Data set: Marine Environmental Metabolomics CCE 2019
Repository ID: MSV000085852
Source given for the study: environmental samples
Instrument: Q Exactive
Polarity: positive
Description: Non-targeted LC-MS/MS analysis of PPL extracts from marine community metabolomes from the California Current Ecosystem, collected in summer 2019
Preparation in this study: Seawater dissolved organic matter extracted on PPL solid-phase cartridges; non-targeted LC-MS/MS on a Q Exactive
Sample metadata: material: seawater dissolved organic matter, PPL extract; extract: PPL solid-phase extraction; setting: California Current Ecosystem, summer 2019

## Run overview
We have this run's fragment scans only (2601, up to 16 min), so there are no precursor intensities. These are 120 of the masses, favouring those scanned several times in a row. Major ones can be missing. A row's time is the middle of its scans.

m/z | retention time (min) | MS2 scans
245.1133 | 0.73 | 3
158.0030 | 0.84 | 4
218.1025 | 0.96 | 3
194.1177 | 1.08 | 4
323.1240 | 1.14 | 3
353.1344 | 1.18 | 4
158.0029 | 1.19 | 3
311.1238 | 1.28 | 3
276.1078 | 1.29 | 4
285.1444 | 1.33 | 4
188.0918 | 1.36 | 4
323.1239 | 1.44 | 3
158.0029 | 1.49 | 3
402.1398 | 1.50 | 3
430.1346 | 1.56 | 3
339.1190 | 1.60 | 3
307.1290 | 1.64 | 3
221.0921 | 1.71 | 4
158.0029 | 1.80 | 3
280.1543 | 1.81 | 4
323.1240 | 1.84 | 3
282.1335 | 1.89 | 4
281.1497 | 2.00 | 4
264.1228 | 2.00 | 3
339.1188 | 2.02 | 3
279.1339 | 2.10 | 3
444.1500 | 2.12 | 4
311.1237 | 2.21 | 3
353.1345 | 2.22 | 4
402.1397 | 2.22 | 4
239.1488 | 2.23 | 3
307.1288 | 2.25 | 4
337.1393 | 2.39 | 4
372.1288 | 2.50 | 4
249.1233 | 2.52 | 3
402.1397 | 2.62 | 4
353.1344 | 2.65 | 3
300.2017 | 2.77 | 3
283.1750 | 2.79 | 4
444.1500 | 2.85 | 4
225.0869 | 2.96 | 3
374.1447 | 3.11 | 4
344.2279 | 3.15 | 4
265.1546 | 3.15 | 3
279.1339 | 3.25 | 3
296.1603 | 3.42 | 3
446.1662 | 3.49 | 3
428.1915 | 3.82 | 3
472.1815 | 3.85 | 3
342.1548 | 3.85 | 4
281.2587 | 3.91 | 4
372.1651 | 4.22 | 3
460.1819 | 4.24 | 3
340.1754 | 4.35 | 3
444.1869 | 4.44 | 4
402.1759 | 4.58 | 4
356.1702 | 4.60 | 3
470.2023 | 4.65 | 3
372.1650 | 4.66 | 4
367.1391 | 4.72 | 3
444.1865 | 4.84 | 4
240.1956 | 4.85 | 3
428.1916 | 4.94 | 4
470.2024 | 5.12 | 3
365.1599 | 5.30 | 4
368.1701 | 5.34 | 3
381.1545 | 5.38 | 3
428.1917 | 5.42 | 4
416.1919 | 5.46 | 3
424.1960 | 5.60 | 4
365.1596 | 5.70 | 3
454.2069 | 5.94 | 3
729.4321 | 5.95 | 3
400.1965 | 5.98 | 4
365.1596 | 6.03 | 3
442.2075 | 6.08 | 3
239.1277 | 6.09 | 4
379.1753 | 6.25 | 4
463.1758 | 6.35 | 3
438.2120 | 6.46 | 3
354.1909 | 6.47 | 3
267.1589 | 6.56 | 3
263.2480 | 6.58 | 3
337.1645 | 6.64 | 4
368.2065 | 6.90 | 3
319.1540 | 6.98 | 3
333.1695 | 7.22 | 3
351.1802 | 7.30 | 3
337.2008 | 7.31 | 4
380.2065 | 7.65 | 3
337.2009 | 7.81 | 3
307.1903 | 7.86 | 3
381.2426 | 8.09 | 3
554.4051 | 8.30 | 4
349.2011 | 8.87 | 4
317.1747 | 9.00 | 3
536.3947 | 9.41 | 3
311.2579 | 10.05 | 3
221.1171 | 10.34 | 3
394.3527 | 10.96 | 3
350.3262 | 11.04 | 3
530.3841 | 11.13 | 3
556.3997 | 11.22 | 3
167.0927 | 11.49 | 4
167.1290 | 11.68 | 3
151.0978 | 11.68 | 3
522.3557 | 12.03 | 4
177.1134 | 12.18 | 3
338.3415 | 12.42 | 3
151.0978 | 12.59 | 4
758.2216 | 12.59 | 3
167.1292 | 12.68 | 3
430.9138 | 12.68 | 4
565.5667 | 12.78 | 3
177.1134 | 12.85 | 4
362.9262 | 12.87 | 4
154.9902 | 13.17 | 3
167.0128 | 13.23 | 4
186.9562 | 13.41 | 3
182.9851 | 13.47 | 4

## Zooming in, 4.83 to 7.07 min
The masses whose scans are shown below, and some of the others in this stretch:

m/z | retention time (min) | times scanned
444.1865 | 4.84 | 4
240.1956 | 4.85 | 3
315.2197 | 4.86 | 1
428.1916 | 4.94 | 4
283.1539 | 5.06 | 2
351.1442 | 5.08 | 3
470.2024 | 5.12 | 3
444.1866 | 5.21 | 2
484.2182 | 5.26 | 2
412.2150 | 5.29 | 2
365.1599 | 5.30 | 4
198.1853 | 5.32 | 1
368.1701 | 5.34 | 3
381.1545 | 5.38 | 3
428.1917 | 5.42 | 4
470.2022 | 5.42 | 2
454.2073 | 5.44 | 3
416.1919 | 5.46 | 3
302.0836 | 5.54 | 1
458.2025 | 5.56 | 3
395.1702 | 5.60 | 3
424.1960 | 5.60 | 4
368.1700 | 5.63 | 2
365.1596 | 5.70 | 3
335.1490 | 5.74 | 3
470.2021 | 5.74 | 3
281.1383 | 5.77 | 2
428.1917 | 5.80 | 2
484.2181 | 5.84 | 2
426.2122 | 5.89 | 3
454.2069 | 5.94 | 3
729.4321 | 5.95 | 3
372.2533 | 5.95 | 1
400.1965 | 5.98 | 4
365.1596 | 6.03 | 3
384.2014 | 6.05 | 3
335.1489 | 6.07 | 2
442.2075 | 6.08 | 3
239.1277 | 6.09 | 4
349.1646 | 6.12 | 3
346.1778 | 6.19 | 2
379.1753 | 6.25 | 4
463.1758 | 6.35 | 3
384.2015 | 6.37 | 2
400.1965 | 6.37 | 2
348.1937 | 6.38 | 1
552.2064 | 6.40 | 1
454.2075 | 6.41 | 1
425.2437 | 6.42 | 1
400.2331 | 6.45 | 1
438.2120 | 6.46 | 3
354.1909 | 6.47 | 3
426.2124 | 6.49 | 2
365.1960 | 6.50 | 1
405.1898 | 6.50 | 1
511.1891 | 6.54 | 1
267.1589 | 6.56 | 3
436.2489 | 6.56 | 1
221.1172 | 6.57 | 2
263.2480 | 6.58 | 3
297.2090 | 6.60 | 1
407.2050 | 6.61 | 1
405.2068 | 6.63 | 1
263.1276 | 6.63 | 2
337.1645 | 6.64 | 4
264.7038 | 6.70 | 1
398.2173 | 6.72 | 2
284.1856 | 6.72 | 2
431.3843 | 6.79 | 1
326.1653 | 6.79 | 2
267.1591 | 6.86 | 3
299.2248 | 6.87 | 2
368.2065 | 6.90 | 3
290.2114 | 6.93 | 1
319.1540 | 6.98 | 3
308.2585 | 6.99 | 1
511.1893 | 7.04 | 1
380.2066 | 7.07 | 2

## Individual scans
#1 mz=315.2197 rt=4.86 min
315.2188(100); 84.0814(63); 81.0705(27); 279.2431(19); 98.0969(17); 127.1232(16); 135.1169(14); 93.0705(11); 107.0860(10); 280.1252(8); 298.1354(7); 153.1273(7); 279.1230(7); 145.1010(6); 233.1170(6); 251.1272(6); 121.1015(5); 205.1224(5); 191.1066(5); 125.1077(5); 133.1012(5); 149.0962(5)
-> Precursor loses HCl to 279.2431. Small ions: 135.1169 C10H15+, 127.1232 C7H15N2+, 125.1077 C7H13N2+, 107.0860 C8H11+, 98.0969 C6H12N+, 93.0705 C7H9+, 84.0814 C5H10N+, 81.0705 C6H9+. Possible markers: 84.0814 (lysine or pipecolate immonium). Formula: undetermined. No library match.

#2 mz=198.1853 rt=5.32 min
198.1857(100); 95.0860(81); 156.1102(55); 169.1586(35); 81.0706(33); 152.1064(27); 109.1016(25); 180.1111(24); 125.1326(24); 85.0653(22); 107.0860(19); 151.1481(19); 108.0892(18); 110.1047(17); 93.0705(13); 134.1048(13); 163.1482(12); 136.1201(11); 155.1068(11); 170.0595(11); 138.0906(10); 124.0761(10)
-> Tentative composition C12H24NO+. Confidence 0.79.
Peak assignments:
- 81.0706: C6H9+ (C6H15NO lost)
- 85.0653: C5H9O+ (C7H15N lost)
- 93.0705: C7H9+
- 95.0860: C7H11+ (C5H13NO lost)
- 107.0860: C8H11+
- 109.1016: C8H13+ (C4H11NO lost)
- 125.1326: C9H17+ (C3H7NO lost)
- 151.1481: C11H19+ (CH5NO lost)
- 163.1482: C12H19+ (H2O + NH3 lost)
- 169.1586: C11H21O+ (CH3N lost)
- 198.1857: precursor

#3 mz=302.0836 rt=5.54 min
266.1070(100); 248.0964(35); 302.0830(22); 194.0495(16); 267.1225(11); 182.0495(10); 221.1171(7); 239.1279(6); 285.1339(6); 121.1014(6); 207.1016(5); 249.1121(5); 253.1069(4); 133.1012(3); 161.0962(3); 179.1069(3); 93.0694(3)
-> Precursor loses HCl to 266.1070. Formula: undetermined. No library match.

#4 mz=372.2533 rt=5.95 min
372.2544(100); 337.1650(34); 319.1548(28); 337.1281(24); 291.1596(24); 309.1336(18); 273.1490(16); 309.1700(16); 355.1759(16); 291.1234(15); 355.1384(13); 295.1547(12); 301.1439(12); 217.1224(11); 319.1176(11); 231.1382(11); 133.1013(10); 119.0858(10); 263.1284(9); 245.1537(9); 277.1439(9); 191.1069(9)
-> Small ions: 119.0858 C9H11+. Formula: undetermined. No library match.

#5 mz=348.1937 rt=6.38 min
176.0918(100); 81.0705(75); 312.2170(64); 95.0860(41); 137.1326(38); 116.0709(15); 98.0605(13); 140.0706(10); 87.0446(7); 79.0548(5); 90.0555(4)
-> Precursor loses HCl to 312.2170. Small ions: 140.0706 C7H10NO2+, 137.1326 C10H17+, 116.0709 C5H10NO2+, 98.0605 C5H8NO+, 95.0860 C7H11+, 87.0446 C4H7O2+, 81.0705 C6H9+. Formula: undetermined. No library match.

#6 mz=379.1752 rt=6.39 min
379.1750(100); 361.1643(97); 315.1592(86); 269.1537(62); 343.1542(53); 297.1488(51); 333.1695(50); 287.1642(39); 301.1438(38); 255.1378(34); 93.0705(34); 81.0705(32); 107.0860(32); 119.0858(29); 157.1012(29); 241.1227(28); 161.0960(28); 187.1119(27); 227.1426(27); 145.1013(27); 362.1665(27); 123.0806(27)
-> C20H27O7+; most likely C20H26O7 as [M+H]+. No structure assigned. Confidence 0.92.
Peak assignments:
- 81.0705: C6H9+
- 93.0705: C7H9+
- 107.0860: C8H11+
- 119.0858: C9H11+
- 123.0806: C8H11O+
- 157.1012: C12H13+
- 161.0960: C11H13O+
- 187.1119: C13H15O+ (C7H12O6 lost)
- 241.1227: C16H17O2+ (C4H10O5 lost)
- 255.1378: C17H19O2+ (C3H8O5 lost)
- 269.1537: C18H21O2+ (C2H6O5 lost)
- 287.1642: C18H23O3+ (C2H4O4 lost)
- 297.1488: C19H21O3+
- 301.1438: C18H21O4+ (C2H6O3 lost)
- 315.1592: C19H23O4+ (CH2O2 + H2O lost)
- 343.1542: C20H23O5+ (2 H2O lost)
- 379.1750: precursor

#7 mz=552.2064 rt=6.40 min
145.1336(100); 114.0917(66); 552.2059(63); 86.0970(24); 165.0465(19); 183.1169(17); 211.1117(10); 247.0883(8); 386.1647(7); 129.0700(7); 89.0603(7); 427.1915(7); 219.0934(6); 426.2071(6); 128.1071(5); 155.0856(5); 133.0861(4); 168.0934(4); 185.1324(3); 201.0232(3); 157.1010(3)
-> Small ions: 145.1336 C7H17N2O+, 129.0700 C10H9+, 128.1071 C7H14NO+, 114.0917 C6H12NO+, 89.0603 C4H9O2+, 86.0970 C5H12N+. Possible markers: 86.0970 (leucine or isoleucine immonium). Formula: undetermined. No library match.

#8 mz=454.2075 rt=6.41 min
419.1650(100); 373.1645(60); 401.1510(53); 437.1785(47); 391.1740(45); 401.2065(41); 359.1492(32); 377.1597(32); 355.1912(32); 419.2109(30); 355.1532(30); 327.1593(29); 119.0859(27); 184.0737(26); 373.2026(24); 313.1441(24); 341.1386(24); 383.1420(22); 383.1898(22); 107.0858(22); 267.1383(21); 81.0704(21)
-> Ion formula C22H32NO9+; adduct and structure open. This scan alone may not settle the call. Confidence 0.98.
Peak assignments:
- 81.0704: C6H9+
- 107.0858: C8H11+
- 119.0859: C9H11+
- 313.1441: C19H21O4+
- 327.1593: C20H23O4+
- 341.1386: C20H21O5+
- 359.1492: C20H23O6+
- 377.1597: C20H25O7+ (C2H7NO2 lost)
- 401.2065: C19H31NO8+•

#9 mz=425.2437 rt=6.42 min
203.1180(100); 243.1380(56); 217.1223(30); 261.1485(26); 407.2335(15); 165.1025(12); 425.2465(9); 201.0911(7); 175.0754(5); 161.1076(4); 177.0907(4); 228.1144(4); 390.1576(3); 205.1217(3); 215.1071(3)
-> Ion formula C25H33N2O4+; adduct and structure open. Confidence 0.99.
Peak assignments:
- 161.1076: C10H13N2+
- 165.1025: C9H13N2O+
- 175.0754: C11H11O2+
- 177.0907: C11H13O2+
- 201.0911: C13H13O2+
- 203.1180: C12H15N2O+
- 217.1223: C14H17O2+
- 243.1380: C16H19O2+ (C9H14N2O2 lost)
- 261.1485: C16H21O3+ (C9H12N2O lost)
- 407.2335: C25H31N2O3+ (H2O lost)
- 425.2465: precursor

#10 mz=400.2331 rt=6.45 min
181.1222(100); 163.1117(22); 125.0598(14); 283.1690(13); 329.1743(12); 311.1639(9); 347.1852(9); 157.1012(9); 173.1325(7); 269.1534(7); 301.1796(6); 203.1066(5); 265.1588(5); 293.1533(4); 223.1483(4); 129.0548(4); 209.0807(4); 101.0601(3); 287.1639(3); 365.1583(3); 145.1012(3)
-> C20H34NO7+; most likely C20H30O7 as [M+NH4]+. No structure assigned. This scan alone may not settle the call. Confidence 0.87.
Peak assignments:
- 125.0598: C7H9O2+
- 157.1012: C12H13+
- 163.1117: C11H15O+
- 173.1325: C13H17+
- 181.1222: C11H17O2+
- 203.1066: C13H15O2+
- 265.1588: C19H21O+

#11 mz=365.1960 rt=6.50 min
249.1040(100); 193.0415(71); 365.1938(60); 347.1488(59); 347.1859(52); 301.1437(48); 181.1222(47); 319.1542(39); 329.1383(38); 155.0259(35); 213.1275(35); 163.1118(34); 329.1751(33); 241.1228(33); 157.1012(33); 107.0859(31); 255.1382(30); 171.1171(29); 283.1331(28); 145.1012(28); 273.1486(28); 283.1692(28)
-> Precursor loses H2O to 347.1859, 2 H2O to 329.1751, C2H6O to 319.1542. Small ions: 171.1171 C13H15+, 163.1118 C11H15O+, 157.1012 C12H13+, 107.0859 C8H11+. Formula: undetermined. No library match.

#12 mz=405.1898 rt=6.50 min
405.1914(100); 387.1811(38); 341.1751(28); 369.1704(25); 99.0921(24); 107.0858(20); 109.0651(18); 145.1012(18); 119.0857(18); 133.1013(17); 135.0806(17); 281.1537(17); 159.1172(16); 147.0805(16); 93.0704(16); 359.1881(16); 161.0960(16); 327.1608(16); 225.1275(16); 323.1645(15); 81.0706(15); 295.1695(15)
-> Elutes with scan 10, and the two masses fit one molecule, C20H30O7, as [M+NH4]+ there and [M+Na]+ here. From this scan alone: C22H29O7+; most likely C22H28O7 as [M+H]+. No structure assigned. Confidence 0.87.
Peak assignments:
- 81.0706: C6H9+
- 93.0704: C7H9+
- 107.0858: C8H11+
- 109.0651: C7H9O+
- 119.0857: C9H11+
- 135.0806: C9H11O+
- 147.0805: C10H11O+
- 159.1172: C12H15+
- 161.0960: C11H13O+
- 225.1275: C16H17O+ (C6H12O6 lost)
- 281.1537: C19H21O2+ (C3H8O5 lost)
- 295.1695: C20H23O2+ (C2H6O5 lost)
- 323.1645: C21H23O3+
- 327.1608: C20H23O4+ (C2H6O3 lost)
- 341.1751: C21H25O4+ (CH2O2 + H2O lost)
- 369.1704: C22H25O5+ (2 H2O lost)
- 387.1811: C22H27O6+ (H2O lost)
- 405.1914: precursor

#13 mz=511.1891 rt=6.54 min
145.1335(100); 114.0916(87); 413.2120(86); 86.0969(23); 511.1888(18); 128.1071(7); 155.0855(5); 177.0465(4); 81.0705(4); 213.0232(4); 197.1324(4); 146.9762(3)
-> Small ions: 145.1335 C7H17N2O+, 128.1071 C7H14NO+, 114.0916 C6H12NO+, 86.0969 C5H12N+. Possible markers: 86.0969 (leucine or isoleucine immonium). Formula: undetermined. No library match.

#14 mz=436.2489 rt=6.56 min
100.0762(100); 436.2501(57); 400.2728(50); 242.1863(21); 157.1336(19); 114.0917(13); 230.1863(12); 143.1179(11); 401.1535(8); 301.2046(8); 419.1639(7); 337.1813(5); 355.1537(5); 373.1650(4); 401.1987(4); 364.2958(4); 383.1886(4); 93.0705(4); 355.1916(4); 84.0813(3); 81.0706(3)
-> Precursor loses HCl to 400.2728. Small ions: 157.1336 C8H17N2O+, 143.1179 C7H15N2O+, 114.0917 C6H12NO+, 100.0762 C5H10NO+. Formula: undetermined. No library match.

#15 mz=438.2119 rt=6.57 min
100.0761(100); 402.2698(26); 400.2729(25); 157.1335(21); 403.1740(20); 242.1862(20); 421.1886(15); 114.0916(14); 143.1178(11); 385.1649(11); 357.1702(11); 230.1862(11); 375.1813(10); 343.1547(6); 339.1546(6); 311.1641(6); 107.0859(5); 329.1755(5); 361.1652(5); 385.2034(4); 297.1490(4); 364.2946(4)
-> Ion formula C22H32NO8+; adduct and structure open.

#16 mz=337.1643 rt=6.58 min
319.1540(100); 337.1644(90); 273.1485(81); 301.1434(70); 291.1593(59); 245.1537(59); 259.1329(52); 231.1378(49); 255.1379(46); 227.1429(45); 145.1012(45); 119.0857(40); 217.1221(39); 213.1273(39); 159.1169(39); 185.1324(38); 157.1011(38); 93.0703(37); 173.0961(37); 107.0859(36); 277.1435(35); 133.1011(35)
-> C18H25O6+; most likely C18H24O6 as [M+H]+. No structure assigned. Confidence 0.93.
Peak assignments:
- 93.0703: C7H9+
- 107.0859: C8H11+
- 119.0857: C9H11+
- 157.1011: C12H13+ (C6H12O6 lost)
- 159.1169: C12H15+ (C6H10O6 lost)
- 173.0961: C12H13O+ (C6H12O5 lost)
- 185.1324: C14H17+ (C4H8O6 lost)
- 213.1273: C15H17O+ (C3H8O5 lost)
- 217.1221: C14H17O2+ (C4H8O4 lost)
- 227.1429: C16H19O+ (C2H6O5 lost)
- 231.1378: C15H19O2+ (C3H6O4 lost)
- 245.1537: C16H21O2+ (C2H4O4 lost)
- 255.1379: C17H19O2+
- 259.1329: C16H19O3+ (C2H6O3 lost)
- 273.1485: C17H21O3+ (CH2O2 + H2O lost)
- 277.1435: C16H21O4+ (C2H4O2 lost)
- 291.1593: C17H23O4+ (CH2O2 lost)
- 301.1434: C18H21O4+ (2 H2O lost)
- 337.1644: precursor

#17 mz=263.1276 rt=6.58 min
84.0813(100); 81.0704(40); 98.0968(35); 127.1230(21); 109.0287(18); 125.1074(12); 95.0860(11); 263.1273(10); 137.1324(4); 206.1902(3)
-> Small ions: 127.1230 C7H15N2+, 125.1074 C7H13N2+, 109.0287 C6H5O2+, 98.0968 C6H12N+, 95.0860 C7H11+, 84.0813 C5H10N+, 81.0704 C6H9+. Possible markers: 84.0813 (lysine or pipecolate immonium). Formula: undetermined. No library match.

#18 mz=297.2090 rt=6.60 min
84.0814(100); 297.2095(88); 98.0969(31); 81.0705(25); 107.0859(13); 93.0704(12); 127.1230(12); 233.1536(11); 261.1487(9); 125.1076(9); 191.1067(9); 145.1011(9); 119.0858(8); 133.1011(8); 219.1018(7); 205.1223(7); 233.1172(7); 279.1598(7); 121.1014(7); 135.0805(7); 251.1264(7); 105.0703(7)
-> Small ions: 127.1230 C7H15N2+, 125.1076 C7H13N2+, 119.0858 C9H11+, 107.0859 C8H11+, 105.0703 C8H9+, 98.0969 C6H12N+, 93.0704 C7H9+, 84.0814 C5H10N+, 81.0705 C6H9+. Possible markers: 84.0814 (lysine or pipecolate immonium). Formula: undetermined. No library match.

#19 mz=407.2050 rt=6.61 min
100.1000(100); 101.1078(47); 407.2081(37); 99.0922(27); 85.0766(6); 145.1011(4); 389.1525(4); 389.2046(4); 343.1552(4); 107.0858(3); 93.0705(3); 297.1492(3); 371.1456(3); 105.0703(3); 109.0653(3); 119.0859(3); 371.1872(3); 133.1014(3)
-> Small ions: 101.1078 C5H13N2+, 99.0922 C5H11N2+, 85.0766 C4H9N2+. Formula: undetermined. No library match.

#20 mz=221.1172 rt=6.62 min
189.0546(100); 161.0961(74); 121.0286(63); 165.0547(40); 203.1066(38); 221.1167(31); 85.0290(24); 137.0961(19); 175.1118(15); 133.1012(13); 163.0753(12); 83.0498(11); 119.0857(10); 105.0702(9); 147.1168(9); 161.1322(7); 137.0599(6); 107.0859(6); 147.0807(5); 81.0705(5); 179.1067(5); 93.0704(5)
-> C13H17O3+; most likely C13H16O3 as [M+H]+. No structure assigned. Confidence 0.84.
Peak assignments:
- 81.0705: C6H9+ (C7H8O3 lost)
- 83.0498: C5H7O+ (C8H10O2 lost)
- 85.0290: C4H5O2+ (C9H12O lost)
- 93.0704: C7H9+ (C6H8O3 lost)
- 105.0702: C8H9+ (C5H8O3 lost)
- 107.0859: C8H11+ (C5H6O3 lost)
- 119.0857: C9H11+ (C4H6O3 lost)
- 121.0286: C7H5O2+ (C6H12O lost)
- 137.0599: C8H9O2+ (C5H8O lost)
- 137.0961: C9H13O+ (C4H4O2 lost)
- 147.0807: C10H11O+ (C3H6O2 lost)
- 147.1168: C11H15+ (C2H2O3 lost)
- 161.0961: C11H13O+ (C2H4O2 lost)
- 163.0753: C10H11O2+ (C3H6O lost)
- 165.0547: C9H9O3+ (C4H8 lost)
- 175.1118: C12H15O+ (CH2O2 lost)
- 179.1067: C11H15O2+ (C2H2O lost)
- 203.1066: C13H15O2+ (H2O lost)
- 221.1167: precursor

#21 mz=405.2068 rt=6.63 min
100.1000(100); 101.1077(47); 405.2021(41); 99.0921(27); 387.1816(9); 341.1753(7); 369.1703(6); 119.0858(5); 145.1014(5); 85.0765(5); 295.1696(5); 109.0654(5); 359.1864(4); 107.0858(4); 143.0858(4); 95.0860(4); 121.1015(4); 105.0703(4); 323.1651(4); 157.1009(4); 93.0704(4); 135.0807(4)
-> Small ions: 119.0858 C9H11+, 101.1077 C5H13N2+, 99.0921 C5H11N2+. Formula: undetermined. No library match.

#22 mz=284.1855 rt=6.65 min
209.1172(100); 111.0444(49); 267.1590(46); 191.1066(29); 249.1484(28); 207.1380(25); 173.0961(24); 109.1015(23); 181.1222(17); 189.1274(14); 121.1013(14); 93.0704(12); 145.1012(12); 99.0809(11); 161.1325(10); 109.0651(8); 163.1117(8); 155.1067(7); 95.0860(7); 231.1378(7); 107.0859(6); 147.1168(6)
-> C15H26NO4+; most likely C15H22O4 as [M+NH4]+. No structure assigned. Confidence 1.00.
Peak assignments:
- 93.0704: C7H9+ (C8H17NO4 lost)
- 95.0860: C7H11+ (C8H15NO4 lost)
- 99.0809: C6H11O+ (C9H15NO3 lost)
- 107.0859: C8H11+ (C7H15NO4 lost)
- 109.0651: C7H9O+ (C8H17NO3 lost)
- 109.1015: C8H13+ (C7H13NO4 lost)
- 111.0444: C6H7O2+ (C9H19NO2 lost)
- 147.1168: C11H15+ (C4H11NO4 lost)
- 155.1067: C9H15O2+ (C6H11NO2 lost)
- 161.1325: C12H17+ (C3H9NO4 lost)
- 163.1117: C11H15O+ (C4H11NO3 lost)
- 173.0961: C12H13O+
- 181.1222: C11H17O2+ (C4H9NO2 lost)
- 189.1274: C13H17O+
- 191.1066: C12H15O2+
- 207.1380: C13H19O2+ (C2H7NO2 lost)
- 209.1172: C12H17O3+ (C3H9NO lost)
- 231.1378: C15H19O2+ (2 H2O + NH3 lost)
- 249.1484: C15H21O3+ (H2O + NH3 lost)
- 267.1590: C15H23O4+ (NH3 lost)

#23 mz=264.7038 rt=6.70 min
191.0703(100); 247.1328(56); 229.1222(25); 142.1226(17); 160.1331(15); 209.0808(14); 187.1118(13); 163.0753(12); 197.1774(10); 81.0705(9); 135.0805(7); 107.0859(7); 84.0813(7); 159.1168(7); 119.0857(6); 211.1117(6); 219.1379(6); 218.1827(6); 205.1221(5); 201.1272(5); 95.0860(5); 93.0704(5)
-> Formula: undetermined. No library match.

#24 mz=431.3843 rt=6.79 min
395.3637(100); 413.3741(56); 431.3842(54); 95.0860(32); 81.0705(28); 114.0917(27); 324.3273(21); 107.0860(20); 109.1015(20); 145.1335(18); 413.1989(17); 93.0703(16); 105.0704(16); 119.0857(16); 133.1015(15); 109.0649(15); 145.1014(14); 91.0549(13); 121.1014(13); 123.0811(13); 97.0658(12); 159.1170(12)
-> C24H51N2O4+; most likely C24H50N2O4 as [M+H]+. No structure assigned. Confidence 0.91.
Peak assignments:
- 81.0705: C6H9+
- 91.0549: C7H7+
- 93.0703: C7H9+
- 95.0860: C7H11+
- 97.0658: C6H9O+
- 105.0704: C8H9+
- 107.0860: C8H11+
- 109.0649: C7H9O+
- 109.1015: C8H13+
- 114.0917: C6H12NO+
- 119.0857: C9H11+
- 123.0811: C8H11O+
- 145.1335: C7H17N2O+
- 159.1170: C12H15+
- 324.3273: C21H42NO+ (C3H9NO3 lost)
- 395.3637: C24H47N2O2+ (2 H2O lost)
- 413.3741: C24H49N2O3+ (H2O lost)
- 431.3842: precursor

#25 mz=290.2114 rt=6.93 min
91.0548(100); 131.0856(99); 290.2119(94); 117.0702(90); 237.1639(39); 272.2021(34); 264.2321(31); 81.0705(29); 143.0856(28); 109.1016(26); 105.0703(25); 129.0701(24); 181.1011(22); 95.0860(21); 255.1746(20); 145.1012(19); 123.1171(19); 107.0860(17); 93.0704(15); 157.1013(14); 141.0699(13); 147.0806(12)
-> Ion formula C18H28NO2+; adduct and structure open. Confidence 0.99.
Peak assignments:
- 81.0705: C6H9+
- 91.0548: C7H7+ (C11H21NO2 lost)
- 93.0704: C7H9+ (C11H19NO2 lost)
- 95.0860: C7H11+ (C11H17NO2 lost)
- 105.0703: C8H9+ (C10H19NO2 lost)
- 107.0860: C8H11+ (C10H17NO2 lost)
- 109.1016: C8H13+ (C10H15NO2 lost)
- 117.0702: C9H9+ (C9H19NO2 lost)
- 123.1171: C9H15+ (C9H13NO2 lost)
- 129.0701: C10H9+ (C8H19NO2 lost)
- 131.0856: C10H11+ (C8H17NO2 lost)
- 141.0699: C11H9+
- 143.0856: C11H11+ (C7H17NO2 lost)
- 147.0806: C10H11O+ (C8H17NO lost)
- 157.1013: C12H13+ (C6H15NO2 lost)
- 237.1639: C18H21+ (2 H2O + NH3 lost)
- 255.1746: C18H23O+ (H2O + NH3 lost)
- 272.2021: C18H26NO+ (H2O lost)
- 290.2119: precursor

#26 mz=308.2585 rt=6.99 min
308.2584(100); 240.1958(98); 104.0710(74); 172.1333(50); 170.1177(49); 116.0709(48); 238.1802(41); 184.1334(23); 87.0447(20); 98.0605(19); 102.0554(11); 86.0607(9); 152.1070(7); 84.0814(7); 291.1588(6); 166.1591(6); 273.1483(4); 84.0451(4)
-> Ion formula C19H34NO2+; adduct and structure open. Confidence 1.00.
Peak assignments:
- 84.0814: C5H10N+
- 86.0607: C4H8NO+
- 87.0447: C4H7O2+
- 98.0605: C5H8NO+
- 102.0554: C4H8NO2+
- 104.0710: C4H10NO2+
- 116.0709: C5H10NO2+ (C14H24 lost)
- 152.1070: C9H14NO+ (C10H20O lost)
- 166.1591: C11H20N+ (C8H14O2 lost)
- 170.1177: C9H16NO2+ (C10H18 lost)
- 172.1333: C9H18NO2+ (C10H16 lost)
- 184.1334: C10H18NO2+ (C9H16 lost)
- 238.1802: C14H24NO2+ (C5H10 lost)
- 240.1958: C14H26NO2+ (C5H8 lost)
- 308.2584: precursor

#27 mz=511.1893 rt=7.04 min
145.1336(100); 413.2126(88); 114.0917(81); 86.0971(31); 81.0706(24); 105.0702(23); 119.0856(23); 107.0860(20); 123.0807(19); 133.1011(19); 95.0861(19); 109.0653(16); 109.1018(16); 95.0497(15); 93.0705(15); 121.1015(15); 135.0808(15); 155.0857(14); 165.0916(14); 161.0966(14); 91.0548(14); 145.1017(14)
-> Precursor loses H3PO4 to 413.2126. Small ions: 165.0916 C10H13O2+, 155.0857 C12H11+, 145.1336 C7H17N2O+, 135.0808 C9H11O+, 123.0807 C8H11O+, 119.0856 C9H11+, 114.0917 C6H12NO+, 109.1018 C8H13+, 109.0653 C7H9O+, 107.0860 C8H11+, 105.0702 C8H9+, 95.0861 C7H11+, 95.0497 C6H7O+, 93.0705 C7H9+, 91.0548 C7H7+, 86.0971 C5H12N+, 81.0706 C6H9+. Possible markers: 86.0971 (leucine or isoleucine immonium). Formula: undetermined. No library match.

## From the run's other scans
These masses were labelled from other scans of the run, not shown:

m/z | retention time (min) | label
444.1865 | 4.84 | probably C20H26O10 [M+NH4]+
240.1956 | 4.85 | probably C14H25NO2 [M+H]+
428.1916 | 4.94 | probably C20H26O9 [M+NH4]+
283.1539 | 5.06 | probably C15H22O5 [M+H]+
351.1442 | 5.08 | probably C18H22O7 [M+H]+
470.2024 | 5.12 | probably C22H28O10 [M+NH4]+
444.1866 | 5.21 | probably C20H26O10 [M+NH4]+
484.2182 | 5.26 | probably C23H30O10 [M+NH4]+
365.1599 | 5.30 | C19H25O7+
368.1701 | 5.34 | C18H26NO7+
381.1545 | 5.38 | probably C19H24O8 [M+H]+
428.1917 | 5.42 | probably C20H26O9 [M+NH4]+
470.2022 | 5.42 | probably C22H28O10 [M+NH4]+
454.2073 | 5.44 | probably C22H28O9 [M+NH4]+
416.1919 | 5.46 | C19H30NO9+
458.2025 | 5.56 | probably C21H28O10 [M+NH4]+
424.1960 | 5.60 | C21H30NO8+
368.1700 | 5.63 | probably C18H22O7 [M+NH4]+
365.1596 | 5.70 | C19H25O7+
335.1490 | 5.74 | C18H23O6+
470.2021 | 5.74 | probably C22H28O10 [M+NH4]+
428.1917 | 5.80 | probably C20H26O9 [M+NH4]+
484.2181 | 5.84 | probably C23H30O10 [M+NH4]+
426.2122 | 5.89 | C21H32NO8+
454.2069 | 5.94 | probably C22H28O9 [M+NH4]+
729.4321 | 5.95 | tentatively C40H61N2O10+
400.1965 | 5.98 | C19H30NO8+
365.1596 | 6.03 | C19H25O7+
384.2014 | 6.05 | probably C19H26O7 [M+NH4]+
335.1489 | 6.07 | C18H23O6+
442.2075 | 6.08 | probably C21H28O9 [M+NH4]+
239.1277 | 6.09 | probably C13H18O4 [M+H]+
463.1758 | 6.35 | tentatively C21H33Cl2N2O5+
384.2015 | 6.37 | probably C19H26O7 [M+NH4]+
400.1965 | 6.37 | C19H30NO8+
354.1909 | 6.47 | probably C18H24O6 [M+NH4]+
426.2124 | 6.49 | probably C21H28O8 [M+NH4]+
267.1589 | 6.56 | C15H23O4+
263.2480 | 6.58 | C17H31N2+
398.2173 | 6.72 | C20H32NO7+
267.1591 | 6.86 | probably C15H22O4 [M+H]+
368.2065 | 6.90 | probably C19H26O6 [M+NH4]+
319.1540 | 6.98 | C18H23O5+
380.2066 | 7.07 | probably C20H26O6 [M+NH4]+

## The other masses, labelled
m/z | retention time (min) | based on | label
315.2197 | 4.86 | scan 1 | no label
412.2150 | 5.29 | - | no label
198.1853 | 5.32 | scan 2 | tentatively C12H24NO+
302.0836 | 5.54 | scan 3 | no label
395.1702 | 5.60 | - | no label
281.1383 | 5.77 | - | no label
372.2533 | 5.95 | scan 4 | no label
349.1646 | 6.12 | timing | probably [M+H-H2O]+ of the molecule that gives 384.2014 (C19H26O7)
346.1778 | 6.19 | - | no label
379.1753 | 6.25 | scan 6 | probably C20H26O7 [M+H]+
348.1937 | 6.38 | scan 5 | no label
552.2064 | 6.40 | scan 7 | no label
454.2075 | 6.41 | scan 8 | probably C22H32NO9+
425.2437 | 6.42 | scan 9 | C25H33N2O4+
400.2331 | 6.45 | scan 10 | probably C20H30O7 [M+NH4]+
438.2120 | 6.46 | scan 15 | probably C22H32NO8+
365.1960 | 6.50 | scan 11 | no label
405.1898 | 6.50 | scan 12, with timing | probably C22H28O7 [M+H]+, though it may just be [M+Na]+ of the molecule that gives 400.2331 (C20H30O7)
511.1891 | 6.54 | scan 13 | no label
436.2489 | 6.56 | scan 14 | no label
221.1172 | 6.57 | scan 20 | probably C13H16O3 [M+H]+
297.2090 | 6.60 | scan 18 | no label
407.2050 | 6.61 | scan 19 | no label
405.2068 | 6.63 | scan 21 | no label
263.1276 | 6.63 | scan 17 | no label
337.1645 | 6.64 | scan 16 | probably C18H24O6 [M+H]+
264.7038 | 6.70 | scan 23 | no label
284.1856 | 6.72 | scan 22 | probably C15H22O4 [M+NH4]+
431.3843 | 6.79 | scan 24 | probably C24H50N2O4 [M+H]+
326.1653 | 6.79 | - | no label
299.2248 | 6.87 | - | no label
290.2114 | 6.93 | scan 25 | C18H28NO2+
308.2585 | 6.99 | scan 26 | C19H34NO2+
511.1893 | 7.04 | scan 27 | no label

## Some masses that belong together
- At 6.05 min, 2 masses probably come from one molecule, C19H26O7: 384.2014 [M+NH4]+ and 349.1646 [M+H-H2O]+.